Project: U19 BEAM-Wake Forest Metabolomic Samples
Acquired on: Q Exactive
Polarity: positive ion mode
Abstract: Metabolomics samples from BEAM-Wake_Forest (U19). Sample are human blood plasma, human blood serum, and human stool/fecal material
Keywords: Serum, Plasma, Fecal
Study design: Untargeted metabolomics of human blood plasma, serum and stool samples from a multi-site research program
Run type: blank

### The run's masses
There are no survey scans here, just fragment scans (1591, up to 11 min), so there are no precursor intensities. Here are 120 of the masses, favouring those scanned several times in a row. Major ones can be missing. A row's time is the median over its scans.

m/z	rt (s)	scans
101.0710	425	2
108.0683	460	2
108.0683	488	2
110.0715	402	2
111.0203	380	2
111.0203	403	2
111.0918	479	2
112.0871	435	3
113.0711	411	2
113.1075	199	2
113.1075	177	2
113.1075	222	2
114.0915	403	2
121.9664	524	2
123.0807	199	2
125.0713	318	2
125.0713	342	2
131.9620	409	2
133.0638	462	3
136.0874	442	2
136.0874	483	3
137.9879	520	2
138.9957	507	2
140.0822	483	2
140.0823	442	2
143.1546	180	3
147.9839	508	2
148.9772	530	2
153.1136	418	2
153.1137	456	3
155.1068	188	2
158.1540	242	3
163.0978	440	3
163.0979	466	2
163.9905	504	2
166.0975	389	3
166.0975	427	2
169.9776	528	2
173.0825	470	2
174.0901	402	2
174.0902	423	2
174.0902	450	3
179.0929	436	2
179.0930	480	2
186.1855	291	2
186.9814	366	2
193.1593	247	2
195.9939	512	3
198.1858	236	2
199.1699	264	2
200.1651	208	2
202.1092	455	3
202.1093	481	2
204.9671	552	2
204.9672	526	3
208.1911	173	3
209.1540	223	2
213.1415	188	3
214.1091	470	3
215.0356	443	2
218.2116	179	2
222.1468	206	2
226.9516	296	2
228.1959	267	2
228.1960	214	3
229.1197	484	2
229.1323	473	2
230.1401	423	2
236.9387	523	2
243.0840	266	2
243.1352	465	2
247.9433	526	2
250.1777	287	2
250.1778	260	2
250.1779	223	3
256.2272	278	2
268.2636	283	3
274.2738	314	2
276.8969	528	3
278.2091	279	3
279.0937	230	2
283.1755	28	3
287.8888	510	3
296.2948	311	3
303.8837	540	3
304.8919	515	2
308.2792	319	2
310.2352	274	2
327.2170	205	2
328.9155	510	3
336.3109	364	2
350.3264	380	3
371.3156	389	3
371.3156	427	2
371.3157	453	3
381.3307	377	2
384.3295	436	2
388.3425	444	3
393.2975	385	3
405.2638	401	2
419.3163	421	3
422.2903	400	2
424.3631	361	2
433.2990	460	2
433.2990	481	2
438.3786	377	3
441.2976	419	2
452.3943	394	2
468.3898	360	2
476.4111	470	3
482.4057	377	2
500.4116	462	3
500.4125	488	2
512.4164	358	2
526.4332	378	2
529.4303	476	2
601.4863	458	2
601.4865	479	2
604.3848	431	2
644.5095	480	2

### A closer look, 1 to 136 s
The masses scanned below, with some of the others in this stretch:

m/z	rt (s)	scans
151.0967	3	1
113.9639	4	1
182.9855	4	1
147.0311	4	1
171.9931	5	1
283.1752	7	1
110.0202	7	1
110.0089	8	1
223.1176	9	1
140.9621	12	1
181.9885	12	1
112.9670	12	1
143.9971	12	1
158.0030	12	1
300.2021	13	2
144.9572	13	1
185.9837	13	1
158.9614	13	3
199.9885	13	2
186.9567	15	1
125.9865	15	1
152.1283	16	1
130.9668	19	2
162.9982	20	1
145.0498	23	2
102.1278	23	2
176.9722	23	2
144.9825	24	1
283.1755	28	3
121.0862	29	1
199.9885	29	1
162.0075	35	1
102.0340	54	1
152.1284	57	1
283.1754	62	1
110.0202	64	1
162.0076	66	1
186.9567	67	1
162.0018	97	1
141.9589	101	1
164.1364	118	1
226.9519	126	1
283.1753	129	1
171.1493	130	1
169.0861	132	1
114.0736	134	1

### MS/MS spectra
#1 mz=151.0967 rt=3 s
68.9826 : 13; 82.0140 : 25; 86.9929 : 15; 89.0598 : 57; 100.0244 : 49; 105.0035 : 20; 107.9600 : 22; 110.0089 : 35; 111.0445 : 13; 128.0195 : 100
C6H15O4+; most likely C6H14O4 as [M+H]+. No structure assigned. Much of the strong signal is not assigned to this ion.

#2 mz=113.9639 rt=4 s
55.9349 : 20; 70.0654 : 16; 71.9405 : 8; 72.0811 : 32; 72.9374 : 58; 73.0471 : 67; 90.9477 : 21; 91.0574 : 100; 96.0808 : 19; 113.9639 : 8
Likely iron adduct ion: FeC2H4NO+. A better scan would help confirm this. (p = 0.95)

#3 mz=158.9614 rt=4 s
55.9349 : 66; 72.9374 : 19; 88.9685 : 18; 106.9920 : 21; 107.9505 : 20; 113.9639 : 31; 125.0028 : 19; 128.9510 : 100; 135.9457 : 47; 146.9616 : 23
Likely salt cluster ion. (p = 0.80)

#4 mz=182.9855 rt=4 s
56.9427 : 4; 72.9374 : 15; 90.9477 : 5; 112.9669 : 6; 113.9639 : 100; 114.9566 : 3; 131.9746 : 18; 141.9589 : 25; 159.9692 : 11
Likely inorganic or metal-containing ion. (p = 0.80)

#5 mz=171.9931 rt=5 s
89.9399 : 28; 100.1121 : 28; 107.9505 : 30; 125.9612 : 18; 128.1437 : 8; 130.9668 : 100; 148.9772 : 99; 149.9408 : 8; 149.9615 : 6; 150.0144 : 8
Likely inorganic or metal-containing ion. (p = 0.80)

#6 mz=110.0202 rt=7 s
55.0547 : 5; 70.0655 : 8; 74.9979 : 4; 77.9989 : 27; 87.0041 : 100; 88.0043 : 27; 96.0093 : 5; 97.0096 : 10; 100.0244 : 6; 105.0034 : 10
Likely inorganic or metal-containing ion. (p = 0.91)

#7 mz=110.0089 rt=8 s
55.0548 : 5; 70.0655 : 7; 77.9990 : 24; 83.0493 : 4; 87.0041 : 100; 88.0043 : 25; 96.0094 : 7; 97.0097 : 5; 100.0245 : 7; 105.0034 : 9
Likely magnesium adduct ion: MgC3H4NO2+. (p = 0.94)

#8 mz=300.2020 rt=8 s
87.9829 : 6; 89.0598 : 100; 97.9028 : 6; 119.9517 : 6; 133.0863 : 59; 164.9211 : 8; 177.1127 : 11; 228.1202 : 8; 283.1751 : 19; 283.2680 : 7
Likely Hexaethylene glycol, OCCOCCOCCOCCOCCOCCO (C12H26O7, [M+NH4]+). A better scan would help confirm this. (p = 0.90).
Structure candidates for C12H26O7 [M+NH4]+, most likely first: Hexaethylene glycol, OCCOCCOCCOCCOCCOCCO: 0.90 | other: 0.10
Fragment ions: 283.1751: C12H27O7+ (NH3 lost) | 133.0863: C6H13O3+ | 89.0598: C4H9O2+

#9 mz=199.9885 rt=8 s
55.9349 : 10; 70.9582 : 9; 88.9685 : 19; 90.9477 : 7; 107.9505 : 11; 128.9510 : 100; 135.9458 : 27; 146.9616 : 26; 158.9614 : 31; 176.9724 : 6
Likely inorganic or metal-containing ion. (p = 0.80)

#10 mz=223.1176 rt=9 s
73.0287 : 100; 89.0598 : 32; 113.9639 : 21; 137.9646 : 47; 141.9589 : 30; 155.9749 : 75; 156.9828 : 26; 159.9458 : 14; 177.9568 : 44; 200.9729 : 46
Likely 2-[2-[2-(2-hydroxyethoxy)ethoxy]ethoxy]ethyl formate, O=COCCOCCOCCOCCO (C9H18O6, [M+H]+). Much of the strong signal is not assigned to this ion.

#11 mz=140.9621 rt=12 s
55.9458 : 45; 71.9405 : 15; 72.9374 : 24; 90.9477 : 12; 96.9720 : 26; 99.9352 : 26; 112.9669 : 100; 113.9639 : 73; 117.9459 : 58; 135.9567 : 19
Likely inorganic or metal-containing ion. (p = 0.80)

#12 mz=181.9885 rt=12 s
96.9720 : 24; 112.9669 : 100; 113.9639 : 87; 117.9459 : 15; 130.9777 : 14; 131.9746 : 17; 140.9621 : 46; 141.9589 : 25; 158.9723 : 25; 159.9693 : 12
Likely inorganic or metal-containing ion. (p = 0.80)

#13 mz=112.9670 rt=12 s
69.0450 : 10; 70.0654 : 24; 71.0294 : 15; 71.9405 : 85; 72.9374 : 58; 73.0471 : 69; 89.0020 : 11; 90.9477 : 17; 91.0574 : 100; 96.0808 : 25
Formula: undetermined. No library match.

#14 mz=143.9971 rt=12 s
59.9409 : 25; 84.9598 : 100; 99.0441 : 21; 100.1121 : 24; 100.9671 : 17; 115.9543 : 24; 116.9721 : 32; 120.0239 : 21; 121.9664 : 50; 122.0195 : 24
Likely inorganic or metal-containing ion. (p = 0.65)

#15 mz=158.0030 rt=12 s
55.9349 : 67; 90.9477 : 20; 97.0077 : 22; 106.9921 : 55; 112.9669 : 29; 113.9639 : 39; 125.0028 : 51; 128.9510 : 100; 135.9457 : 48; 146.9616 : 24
Likely inorganic or metal-containing ion. (p = 0.80)

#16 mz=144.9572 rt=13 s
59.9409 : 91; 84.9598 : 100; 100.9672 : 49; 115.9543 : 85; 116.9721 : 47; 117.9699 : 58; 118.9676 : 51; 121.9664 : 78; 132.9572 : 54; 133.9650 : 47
Likely inorganic or metal-containing ion. (p = 0.80)

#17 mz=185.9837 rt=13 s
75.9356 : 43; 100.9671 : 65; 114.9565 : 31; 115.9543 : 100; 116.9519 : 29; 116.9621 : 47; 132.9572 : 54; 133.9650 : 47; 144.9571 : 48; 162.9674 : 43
Likely inorganic or metal-containing ion. (p = 0.80)

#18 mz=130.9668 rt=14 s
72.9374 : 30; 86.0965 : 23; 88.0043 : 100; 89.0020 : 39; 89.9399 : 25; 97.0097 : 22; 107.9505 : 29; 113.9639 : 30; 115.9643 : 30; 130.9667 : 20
Likely iron adduct ion: FeC2H5NO2+. A better scan would help confirm this. (p = 0.95)

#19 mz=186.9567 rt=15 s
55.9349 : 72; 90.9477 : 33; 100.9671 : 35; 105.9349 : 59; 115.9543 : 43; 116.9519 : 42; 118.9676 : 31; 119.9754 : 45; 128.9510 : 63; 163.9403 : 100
Likely inorganic or metal-containing ion. (p = 0.80)

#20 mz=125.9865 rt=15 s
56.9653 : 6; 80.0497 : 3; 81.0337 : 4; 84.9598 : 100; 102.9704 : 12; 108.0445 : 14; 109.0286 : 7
Likely calcium adduct ion: CaC3H4NO2+. (p = 0.65)

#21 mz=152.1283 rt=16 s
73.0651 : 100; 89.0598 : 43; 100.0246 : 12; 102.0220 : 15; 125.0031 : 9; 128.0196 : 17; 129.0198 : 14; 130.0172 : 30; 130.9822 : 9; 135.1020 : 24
[M+NH4]+ of C6H14O3; best candidate, uncertain: 2-(2-Ethoxyethoxy)ethanol, CCOCCOCCO. (p = 0.67).
Structure candidates for C6H14O3 [M+NH4]+, most likely first: 2-(2-Ethoxyethoxy)ethanol, CCOCCOCCO: 0.67 | other: 0.33
Fragment ions: 135.1020: C6H15O3+ (NH3 lost) | 89.0598: C4H9O2+ | 73.0651: C4H9O+

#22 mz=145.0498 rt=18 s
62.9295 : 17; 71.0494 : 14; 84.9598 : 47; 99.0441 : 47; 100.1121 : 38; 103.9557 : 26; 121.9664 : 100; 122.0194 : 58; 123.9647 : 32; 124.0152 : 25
The ion is C6H9O4+. Much of the strong signal is not assigned to this ion.

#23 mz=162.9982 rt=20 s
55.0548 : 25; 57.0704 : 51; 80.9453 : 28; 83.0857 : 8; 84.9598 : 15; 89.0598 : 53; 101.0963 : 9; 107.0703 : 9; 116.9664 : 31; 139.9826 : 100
Likely inorganic or metal-containing ion. (p = 0.80)

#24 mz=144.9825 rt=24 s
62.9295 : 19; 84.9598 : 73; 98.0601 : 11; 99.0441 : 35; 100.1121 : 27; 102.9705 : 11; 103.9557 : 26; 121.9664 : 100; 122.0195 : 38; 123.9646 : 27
Likely inorganic or metal-containing ion. A better scan would help confirm this. (p = 0.78)

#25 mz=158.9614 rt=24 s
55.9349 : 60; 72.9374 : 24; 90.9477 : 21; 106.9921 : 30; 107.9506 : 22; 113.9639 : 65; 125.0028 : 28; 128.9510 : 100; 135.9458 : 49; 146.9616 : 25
Likely salt cluster ion. (p = 0.80)

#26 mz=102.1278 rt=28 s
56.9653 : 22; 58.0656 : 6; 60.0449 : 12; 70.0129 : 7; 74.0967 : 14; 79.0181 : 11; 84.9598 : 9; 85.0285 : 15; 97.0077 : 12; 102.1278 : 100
C6H16N+; most likely C6H15N as [M+H]+. No structure assigned.

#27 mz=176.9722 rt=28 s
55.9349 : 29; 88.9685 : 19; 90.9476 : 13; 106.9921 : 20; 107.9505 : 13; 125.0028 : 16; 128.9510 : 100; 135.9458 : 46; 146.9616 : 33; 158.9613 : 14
Likely inorganic or metal-containing ion. (p = 0.80)

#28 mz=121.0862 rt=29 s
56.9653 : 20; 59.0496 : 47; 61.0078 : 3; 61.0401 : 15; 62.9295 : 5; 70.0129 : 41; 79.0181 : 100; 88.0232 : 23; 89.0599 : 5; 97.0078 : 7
The ion is C5H13O3+. A better scan would help confirm this. Much of the strong signal is not assigned to this ion.

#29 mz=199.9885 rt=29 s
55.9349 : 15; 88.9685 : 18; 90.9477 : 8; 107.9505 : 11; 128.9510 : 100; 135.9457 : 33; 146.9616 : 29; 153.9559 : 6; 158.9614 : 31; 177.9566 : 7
Likely inorganic or metal-containing ion. (p = 0.80)

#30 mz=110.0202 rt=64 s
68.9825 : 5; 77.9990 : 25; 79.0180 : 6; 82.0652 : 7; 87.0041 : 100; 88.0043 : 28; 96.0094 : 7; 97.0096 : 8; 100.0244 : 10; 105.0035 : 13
Likely inorganic or metal-containing ion. (p = 0.91)

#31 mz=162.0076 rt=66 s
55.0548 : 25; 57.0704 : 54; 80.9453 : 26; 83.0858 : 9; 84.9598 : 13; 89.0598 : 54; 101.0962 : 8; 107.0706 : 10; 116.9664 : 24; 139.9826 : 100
Formula: undetermined. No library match.

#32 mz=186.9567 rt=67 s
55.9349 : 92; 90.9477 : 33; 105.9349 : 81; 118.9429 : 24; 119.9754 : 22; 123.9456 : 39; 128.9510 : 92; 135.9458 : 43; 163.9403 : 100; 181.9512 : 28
Likely inorganic or metal-containing ion. (p = 0.80)

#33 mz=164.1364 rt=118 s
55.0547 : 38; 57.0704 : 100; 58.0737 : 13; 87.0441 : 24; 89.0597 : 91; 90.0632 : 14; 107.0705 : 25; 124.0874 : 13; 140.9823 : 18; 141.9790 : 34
Formula: undetermined. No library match.

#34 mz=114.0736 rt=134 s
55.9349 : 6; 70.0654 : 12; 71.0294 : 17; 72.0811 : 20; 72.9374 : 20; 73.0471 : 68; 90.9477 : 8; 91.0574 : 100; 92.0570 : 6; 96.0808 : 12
Formula: undetermined. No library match.

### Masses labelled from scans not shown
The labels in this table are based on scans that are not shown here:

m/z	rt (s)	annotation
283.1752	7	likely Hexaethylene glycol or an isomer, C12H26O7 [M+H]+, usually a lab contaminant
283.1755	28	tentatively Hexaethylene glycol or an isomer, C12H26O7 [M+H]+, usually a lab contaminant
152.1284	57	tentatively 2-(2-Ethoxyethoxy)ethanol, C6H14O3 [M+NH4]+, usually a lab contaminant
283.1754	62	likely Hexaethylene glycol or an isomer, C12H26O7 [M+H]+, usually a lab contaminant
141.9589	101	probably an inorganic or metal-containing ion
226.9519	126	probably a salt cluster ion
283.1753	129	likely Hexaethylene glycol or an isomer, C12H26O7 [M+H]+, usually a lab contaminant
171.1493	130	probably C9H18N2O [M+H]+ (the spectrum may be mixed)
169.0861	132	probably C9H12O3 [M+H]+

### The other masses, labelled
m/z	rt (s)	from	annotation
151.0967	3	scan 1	probably C6H14O4 [M+H]+ (the spectrum may be mixed)
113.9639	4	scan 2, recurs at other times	probably an iron adduct ion (perhaps background, or a peak's tail)
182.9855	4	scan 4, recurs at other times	probably an inorganic or metal-containing ion (perhaps background, or a peak's tail)
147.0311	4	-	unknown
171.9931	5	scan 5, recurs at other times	probably an inorganic or metal-containing ion (perhaps background, or a peak's tail)
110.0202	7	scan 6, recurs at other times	probably an inorganic or metal-containing ion (perhaps background, or a peak's tail)
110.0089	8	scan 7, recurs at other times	probably a magnesium adduct ion (perhaps background, or a peak's tail)
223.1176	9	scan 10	likely 2-[2-[2-(2-hydroxyethoxy)ethoxy]ethoxy]ethyl formate, C9H18O6 [M+H]+ (the spectrum may be mixed), usually a lab contaminant
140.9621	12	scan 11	probably an inorganic or metal-containing ion
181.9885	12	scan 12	probably an inorganic or metal-containing ion
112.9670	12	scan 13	unknown
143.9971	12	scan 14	probably an inorganic or metal-containing ion
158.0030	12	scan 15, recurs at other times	probably an inorganic or metal-containing ion (perhaps background, or a peak's tail)
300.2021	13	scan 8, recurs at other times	likely Hexaethylene glycol, C12H26O7 [M+NH4]+, usually a lab contaminant (perhaps background, or a peak's tail)
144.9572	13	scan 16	probably an inorganic or metal-containing ion
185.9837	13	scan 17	probably an inorganic or metal-containing ion
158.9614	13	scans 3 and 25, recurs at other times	probably a salt cluster ion (perhaps background, or a peak's tail)
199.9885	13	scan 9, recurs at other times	probably an inorganic or metal-containing ion (perhaps background, or a peak's tail)
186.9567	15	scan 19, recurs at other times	probably an inorganic or metal-containing ion (perhaps background, or a peak's tail)
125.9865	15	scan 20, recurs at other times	probably a calcium adduct ion (perhaps background, or a peak's tail)
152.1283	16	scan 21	tentatively 2-(2-Ethoxyethoxy)ethanol, C6H14O3 [M+NH4]+, usually a lab contaminant
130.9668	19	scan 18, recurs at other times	probably an iron adduct ion (perhaps background, or a peak's tail)
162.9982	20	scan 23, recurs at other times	probably an inorganic or metal-containing ion (perhaps background, or a peak's tail)
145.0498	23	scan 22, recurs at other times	probably C6H9O4+ (the spectrum may be mixed) (perhaps background, or a peak's tail)
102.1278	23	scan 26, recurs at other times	probably C6H15N [M+H]+ (perhaps background, or a peak's tail)
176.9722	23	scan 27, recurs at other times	probably an inorganic or metal-containing ion (perhaps background, or a peak's tail)
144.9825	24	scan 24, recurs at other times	probably an inorganic or metal-containing ion (perhaps background, or a peak's tail)
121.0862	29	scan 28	probably C5H13O3+ (the spectrum may be mixed)
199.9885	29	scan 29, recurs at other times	probably an inorganic or metal-containing ion (perhaps background, or a peak's tail)
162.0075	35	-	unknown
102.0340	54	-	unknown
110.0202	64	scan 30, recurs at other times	probably an inorganic or metal-containing ion (perhaps background, or a peak's tail)
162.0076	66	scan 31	unknown
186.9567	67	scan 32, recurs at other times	probably an inorganic or metal-containing ion (perhaps background, or a peak's tail)
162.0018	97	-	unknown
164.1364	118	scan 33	unknown
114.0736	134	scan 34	unknown